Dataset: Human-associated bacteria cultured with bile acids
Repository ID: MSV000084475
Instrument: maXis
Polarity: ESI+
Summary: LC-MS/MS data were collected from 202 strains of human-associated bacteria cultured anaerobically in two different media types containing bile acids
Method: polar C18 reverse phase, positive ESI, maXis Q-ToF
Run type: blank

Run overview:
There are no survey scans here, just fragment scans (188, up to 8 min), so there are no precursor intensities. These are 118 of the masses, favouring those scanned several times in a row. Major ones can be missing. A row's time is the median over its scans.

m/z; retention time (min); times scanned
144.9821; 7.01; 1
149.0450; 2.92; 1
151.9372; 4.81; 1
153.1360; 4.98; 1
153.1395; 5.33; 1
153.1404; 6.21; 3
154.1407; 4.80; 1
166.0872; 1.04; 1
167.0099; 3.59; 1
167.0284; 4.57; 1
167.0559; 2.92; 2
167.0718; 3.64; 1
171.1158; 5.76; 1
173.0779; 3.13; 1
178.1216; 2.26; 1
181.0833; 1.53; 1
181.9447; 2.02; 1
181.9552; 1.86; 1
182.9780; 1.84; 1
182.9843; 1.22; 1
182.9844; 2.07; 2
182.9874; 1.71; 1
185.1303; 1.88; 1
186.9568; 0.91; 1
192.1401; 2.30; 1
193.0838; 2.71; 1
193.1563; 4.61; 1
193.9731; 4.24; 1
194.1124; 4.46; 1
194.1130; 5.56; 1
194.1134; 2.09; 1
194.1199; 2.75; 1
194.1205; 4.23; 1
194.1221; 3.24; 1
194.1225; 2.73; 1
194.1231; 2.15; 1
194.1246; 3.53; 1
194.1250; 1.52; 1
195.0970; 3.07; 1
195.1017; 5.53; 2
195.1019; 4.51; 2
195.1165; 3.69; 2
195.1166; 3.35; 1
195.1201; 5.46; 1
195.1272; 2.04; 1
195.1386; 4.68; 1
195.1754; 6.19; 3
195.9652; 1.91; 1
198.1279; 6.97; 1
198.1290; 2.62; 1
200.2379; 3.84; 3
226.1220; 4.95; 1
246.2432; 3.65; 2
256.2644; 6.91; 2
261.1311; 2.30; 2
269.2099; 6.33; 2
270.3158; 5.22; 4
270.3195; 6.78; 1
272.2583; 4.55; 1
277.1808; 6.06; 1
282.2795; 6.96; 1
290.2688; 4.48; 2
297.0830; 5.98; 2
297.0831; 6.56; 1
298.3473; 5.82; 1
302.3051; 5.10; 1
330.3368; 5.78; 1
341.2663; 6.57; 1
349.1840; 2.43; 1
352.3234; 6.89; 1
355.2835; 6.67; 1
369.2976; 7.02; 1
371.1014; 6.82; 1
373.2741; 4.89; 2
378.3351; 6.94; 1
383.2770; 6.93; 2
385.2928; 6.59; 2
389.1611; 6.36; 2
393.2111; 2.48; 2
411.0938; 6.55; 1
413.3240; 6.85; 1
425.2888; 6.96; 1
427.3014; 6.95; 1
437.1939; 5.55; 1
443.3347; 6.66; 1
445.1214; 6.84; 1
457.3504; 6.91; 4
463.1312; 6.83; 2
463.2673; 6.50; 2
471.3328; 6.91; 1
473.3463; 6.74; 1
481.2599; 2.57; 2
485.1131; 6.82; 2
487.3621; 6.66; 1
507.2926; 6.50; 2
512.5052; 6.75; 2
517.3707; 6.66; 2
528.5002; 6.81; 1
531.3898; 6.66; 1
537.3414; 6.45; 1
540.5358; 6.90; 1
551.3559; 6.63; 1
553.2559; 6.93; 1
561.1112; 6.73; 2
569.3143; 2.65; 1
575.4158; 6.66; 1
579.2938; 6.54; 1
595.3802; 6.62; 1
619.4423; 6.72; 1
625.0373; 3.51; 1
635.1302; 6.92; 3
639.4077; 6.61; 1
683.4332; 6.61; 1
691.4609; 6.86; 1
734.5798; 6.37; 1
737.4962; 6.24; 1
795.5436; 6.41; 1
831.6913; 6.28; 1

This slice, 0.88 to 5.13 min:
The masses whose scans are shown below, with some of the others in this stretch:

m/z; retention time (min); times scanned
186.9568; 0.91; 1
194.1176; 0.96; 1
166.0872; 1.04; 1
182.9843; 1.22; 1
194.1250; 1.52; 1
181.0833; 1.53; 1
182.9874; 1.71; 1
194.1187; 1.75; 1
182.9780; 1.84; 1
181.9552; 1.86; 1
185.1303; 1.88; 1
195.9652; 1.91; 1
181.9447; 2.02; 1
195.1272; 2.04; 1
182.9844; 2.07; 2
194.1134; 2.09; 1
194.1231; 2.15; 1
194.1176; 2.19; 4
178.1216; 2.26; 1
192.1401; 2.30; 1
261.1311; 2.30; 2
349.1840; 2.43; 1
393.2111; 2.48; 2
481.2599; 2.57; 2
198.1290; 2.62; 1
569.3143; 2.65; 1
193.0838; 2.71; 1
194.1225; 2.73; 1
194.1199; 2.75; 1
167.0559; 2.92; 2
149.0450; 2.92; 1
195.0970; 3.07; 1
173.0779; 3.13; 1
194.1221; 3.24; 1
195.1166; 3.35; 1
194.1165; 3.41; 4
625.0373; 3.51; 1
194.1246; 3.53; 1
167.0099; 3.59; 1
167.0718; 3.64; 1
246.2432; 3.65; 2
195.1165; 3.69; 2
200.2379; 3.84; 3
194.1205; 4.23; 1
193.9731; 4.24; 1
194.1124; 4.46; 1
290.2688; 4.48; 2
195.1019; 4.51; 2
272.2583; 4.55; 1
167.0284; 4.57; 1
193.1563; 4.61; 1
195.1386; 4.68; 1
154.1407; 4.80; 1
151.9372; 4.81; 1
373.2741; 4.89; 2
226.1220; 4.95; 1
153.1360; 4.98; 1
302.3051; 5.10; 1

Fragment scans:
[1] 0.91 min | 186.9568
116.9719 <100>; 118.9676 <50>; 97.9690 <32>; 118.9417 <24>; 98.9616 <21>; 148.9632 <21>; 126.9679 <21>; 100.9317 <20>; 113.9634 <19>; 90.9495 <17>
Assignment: Reads as inorganic or metal-containing ion.

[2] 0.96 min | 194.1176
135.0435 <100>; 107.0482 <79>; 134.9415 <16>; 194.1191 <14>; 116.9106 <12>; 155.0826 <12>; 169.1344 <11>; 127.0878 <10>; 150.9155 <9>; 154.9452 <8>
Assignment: Ion formula C11H16NO2+; adduct and structure open. This scan alone may not settle the call.
Peak assignments:
  107.0482 C7H7O+ (loss of C4H9NO)
  135.0435 C8H7O2+ (loss of C3H9N)
  194.1191 C11H16NO2+ (precursor)

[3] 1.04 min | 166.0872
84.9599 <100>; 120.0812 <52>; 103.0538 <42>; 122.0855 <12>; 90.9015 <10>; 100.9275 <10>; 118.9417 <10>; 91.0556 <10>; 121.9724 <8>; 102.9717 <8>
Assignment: Ion formula probably C9H12NO2+. This scan alone may not settle the call. Some main peaks are unassigned, so the spectrum may be mixed.

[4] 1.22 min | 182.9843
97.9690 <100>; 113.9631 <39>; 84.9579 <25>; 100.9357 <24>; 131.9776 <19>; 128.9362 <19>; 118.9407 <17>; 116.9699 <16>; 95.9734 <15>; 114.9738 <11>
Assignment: Reads as inorganic or metal-containing ion.

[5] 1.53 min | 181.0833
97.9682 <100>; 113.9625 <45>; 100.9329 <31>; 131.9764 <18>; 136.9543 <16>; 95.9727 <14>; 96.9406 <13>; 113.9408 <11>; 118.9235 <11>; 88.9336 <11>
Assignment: Reads as inorganic or metal-containing ion. This scan alone may not settle the call.

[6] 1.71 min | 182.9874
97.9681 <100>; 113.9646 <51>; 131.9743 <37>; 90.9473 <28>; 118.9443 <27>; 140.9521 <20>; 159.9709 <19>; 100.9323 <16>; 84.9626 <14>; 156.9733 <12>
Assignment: Reads as inorganic or metal-containing ion.

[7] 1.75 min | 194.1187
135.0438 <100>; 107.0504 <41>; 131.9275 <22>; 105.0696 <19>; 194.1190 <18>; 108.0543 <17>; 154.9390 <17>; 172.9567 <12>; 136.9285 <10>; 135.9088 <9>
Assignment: Ion formula probably C11H16NO2+. This scan alone may not settle the call.

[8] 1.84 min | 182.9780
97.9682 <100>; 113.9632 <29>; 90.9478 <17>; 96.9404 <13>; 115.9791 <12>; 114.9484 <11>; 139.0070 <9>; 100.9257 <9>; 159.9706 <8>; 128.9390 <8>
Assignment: Reads as inorganic or metal-containing ion.

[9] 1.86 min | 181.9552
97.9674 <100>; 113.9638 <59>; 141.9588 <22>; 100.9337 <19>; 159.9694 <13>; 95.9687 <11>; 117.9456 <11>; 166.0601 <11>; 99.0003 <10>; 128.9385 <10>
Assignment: Reads as inorganic or metal-containing ion.

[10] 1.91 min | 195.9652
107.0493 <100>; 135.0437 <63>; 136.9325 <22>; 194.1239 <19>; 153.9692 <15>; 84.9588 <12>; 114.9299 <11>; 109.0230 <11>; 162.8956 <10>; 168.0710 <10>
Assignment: Reads as inorganic or metal-containing ion.

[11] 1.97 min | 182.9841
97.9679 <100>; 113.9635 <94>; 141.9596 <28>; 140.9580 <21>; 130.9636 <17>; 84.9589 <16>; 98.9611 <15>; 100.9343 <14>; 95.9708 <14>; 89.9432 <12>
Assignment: Reads as inorganic or metal-containing ion.

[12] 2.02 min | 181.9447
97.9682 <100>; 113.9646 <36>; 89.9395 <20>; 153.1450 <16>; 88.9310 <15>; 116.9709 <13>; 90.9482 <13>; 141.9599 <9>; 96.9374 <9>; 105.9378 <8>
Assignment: Reads as inorganic or metal-containing ion.

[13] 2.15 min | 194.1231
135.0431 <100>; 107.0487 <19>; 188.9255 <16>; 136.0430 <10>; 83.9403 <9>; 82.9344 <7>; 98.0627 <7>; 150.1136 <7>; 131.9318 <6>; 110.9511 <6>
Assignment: Unassigned.

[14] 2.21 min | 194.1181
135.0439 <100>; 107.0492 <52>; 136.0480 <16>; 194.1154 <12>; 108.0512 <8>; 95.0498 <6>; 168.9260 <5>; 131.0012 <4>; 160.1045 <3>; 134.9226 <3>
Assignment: Ion formula C11H16NO2+; adduct and structure open. This scan alone may not settle the call.
Peak assignments:
  95.0498 C6H7O+ (loss of C5H9NO)
  107.0492 C7H7O+ (loss of C4H9NO)
  135.0439 C8H7O2+ (loss of C3H9N)
  194.1154 C11H16NO2+ (precursor)
Candidates, with the chance of each:
  (4-carboxyphenyl)methyl-trimethylazanium, C[N+](C)(C)Cc1ccc(C(=O)O)cc1 as [M]+, p=13%
  2-phenyl-2-(trimethylazaniumyl)acetate, C[N+](C)(C)C(C(=O)[O-])c1ccccc1 as [M+H]+, p=3%
  C[N+](C)(C)CC(=O)c1ccc(O)cc1 as [M]+ (in silico), p=3%
  not listed, p=81%

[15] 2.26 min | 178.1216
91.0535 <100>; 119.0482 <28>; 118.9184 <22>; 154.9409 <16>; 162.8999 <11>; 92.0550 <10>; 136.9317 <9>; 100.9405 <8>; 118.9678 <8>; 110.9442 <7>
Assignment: Ion formula C11H16NO+; adduct and structure open. This scan alone may not settle the call.
Peak assignments:
  91.0535 C7H7+ (loss of C4H9NO)
  119.0482 C8H7O+ (loss of C3H9N)

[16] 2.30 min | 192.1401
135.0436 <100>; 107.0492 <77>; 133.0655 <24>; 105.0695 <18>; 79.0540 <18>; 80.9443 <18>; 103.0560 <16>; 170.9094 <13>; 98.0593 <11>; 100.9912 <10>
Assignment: Losses from the precursor: C3H9N to 133.0655.

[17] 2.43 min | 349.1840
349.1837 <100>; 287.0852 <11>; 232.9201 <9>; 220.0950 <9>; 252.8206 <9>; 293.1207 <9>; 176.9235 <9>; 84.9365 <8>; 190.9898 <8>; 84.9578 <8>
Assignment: Ion formula probably C18H23F2N4O+. This scan alone may not settle the call.

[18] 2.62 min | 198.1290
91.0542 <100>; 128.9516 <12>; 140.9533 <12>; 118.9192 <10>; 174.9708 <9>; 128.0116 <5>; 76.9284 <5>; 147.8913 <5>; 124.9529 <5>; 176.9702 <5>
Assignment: Ion formula C14H16N+; adduct and structure open. This scan alone may not settle the call.
Peak assignments:
  91.0542 C7H7+

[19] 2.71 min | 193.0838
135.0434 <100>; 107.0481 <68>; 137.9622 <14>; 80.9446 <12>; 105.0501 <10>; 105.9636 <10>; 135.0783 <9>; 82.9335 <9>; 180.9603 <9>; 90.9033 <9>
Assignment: Not annotated.

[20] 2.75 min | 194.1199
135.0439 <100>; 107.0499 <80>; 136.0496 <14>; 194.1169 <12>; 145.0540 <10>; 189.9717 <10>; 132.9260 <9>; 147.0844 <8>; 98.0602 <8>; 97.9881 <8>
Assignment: Small ions: 107.0499 C7H7O+.

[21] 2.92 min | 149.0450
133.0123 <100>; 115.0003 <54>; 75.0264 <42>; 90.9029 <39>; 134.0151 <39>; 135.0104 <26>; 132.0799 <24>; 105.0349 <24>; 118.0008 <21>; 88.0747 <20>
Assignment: Ion formula C5H9O5+; adduct and structure open. This scan alone may not settle the call. Some main peaks are unassigned, so the spectrum may be mixed.

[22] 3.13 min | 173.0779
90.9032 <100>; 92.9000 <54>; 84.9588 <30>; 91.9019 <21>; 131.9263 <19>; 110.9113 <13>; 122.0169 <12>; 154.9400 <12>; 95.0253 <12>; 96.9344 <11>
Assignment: Ion formula probably C6H14NaO4+. The call may need more than this one scan. Some main peaks are unassigned, so the spectrum may be mixed.

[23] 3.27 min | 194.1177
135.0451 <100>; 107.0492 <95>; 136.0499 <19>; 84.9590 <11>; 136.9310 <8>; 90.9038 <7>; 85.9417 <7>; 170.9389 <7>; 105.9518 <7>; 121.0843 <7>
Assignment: Ion formula C11H16NO2+; adduct and structure open. This scan alone may not settle the call.

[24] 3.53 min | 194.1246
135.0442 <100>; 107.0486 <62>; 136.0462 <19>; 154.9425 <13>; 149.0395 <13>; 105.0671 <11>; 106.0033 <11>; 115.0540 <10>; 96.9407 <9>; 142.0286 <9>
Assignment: Ion formula probably C12H17O2+. The selected precursor is its M+1 isotope peak.

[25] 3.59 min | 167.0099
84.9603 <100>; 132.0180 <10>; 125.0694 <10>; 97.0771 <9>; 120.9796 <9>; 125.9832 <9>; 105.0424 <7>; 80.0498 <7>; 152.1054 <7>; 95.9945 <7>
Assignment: Likely calcium adduct ion: CaC3H8N2O2Na+. This scan alone may not settle the call.

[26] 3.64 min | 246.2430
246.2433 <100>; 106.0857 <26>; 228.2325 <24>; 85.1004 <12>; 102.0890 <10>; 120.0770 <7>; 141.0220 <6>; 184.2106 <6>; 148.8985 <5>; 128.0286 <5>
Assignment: Ion formula C14H32NO2+; adduct and structure open.

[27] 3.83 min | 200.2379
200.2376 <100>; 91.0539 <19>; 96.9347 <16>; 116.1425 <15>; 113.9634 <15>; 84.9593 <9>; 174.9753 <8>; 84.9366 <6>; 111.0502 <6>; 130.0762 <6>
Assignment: Ion formula probably C13H30N+.

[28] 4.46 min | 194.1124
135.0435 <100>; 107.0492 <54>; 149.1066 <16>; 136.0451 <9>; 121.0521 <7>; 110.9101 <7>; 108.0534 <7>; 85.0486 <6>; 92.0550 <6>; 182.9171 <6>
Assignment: Unknown.

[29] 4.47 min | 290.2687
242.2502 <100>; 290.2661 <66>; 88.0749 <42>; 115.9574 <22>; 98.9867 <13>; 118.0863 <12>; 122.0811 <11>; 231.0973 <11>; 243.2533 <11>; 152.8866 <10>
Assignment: Small ions: 122.0811 C4H12NO3+, 118.0863 C5H12NO2+, 88.0749 C4H10NO+.

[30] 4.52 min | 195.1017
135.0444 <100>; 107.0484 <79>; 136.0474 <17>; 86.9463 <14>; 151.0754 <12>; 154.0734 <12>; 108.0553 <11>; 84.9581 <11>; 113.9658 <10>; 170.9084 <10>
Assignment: C11H15O3+; most likely C11H14O3 as [M+H]+. No structure assigned.
Peak assignments:
  107.0484 C7H7O+ (loss of C4H8O2)
  135.0444 C8H7O2+ (loss of C3H8O)
  151.0754 C9H11O2+ (loss of C2H4O)

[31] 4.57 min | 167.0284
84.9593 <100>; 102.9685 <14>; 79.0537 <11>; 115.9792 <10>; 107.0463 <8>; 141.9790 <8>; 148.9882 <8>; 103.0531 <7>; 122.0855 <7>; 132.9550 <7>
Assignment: Small ions: 79.0537 C6H7+.

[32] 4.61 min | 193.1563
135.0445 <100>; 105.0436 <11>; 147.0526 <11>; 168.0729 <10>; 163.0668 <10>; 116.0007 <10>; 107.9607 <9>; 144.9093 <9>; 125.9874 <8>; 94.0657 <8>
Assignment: Unassigned.

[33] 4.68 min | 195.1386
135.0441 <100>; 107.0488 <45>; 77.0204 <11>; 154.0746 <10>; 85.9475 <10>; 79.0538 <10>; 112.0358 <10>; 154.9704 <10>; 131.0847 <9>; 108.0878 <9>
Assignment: Ion formula probably C12H19O2+. This scan alone may not settle the call. Some main peaks are unassigned, so the spectrum may be mixed.

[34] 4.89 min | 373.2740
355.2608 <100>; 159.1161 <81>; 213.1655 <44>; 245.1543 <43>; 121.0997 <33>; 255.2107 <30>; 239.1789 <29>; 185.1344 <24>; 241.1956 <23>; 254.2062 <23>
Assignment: Ion formula C24H37O3+; adduct and structure open.

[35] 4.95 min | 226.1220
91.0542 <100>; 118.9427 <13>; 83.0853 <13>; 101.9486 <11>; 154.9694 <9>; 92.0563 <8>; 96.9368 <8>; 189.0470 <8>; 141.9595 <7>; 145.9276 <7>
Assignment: Ion formula probably C15H16NO+.
Peak assignments:
  83.0853 C6H11+
  91.0542 C7H7+

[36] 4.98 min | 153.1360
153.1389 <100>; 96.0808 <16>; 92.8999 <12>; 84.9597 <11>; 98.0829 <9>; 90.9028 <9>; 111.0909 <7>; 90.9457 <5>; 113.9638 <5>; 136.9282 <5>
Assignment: Small ions: 111.0909 C6H11N2+.

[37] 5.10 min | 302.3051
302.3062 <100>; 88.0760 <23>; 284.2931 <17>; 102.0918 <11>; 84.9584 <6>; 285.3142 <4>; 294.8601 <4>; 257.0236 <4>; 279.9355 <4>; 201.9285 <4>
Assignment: Ion formula C18H40NO2+; adduct and structure open.

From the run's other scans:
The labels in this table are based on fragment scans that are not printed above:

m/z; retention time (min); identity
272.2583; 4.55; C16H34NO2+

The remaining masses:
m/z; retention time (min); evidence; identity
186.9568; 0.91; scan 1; probably an inorganic or metal-containing ion
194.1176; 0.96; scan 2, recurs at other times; probably C11H16NO2+ (perhaps background, or a peak's tail)
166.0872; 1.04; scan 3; tentatively C9H12NO2+ (the spectrum may be mixed)
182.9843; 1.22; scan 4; probably an inorganic or metal-containing ion
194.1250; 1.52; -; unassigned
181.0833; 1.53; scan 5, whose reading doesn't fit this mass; unassigned
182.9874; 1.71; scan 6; probably an inorganic or metal-containing ion
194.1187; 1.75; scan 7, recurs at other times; tentatively C11H16NO2+ (perhaps background, or a peak's tail)
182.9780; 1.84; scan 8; probably an inorganic or metal-containing ion
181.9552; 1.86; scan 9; probably an inorganic or metal-containing ion
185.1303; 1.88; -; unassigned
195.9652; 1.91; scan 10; probably an inorganic or metal-containing ion
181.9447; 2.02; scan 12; probably an inorganic or metal-containing ion
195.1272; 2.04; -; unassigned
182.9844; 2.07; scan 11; probably an inorganic or metal-containing ion
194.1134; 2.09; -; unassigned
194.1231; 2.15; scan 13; unassigned
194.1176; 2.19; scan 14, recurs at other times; probably C11H16NO2+ (perhaps background, or a peak's tail)
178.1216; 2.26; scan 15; probably C11H16NO+
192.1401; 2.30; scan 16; unassigned
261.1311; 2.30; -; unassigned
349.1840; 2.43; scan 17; tentatively C18H23F2N4O+
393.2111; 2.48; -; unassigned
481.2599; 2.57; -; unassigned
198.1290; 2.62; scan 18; probably C14H16N+
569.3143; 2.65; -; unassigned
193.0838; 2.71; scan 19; unassigned
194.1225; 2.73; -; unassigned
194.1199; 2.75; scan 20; unassigned
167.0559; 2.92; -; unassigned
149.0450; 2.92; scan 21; probably C5H9O5+ (the spectrum may be mixed)
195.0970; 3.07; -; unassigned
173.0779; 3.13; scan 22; tentatively C6H14NaO4+ (the spectrum may be mixed)
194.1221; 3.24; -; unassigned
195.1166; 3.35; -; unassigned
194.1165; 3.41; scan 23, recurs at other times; probably C11H16NO2+ (perhaps background, or a peak's tail)
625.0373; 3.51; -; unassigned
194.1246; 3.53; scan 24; perhaps an isotope peak of C12H17O2+
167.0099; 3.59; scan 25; probably a calcium adduct ion
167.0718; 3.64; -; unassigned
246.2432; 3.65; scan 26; probably C14H32NO2+
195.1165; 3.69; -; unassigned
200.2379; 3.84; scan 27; tentatively C13H30N+
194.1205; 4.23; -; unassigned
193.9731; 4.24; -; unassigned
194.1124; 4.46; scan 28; unassigned
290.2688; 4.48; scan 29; unassigned
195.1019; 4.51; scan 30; probably C11H14O3 [M+H]+
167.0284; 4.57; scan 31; unassigned
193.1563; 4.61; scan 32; unassigned
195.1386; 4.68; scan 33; tentatively C12H19O2+ (the spectrum may be mixed)
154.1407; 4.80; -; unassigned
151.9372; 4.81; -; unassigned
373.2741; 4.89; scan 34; probably C24H37O3+
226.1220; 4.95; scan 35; tentatively C15H16NO+
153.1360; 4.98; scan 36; unassigned
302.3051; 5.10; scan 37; probably C18H40NO2+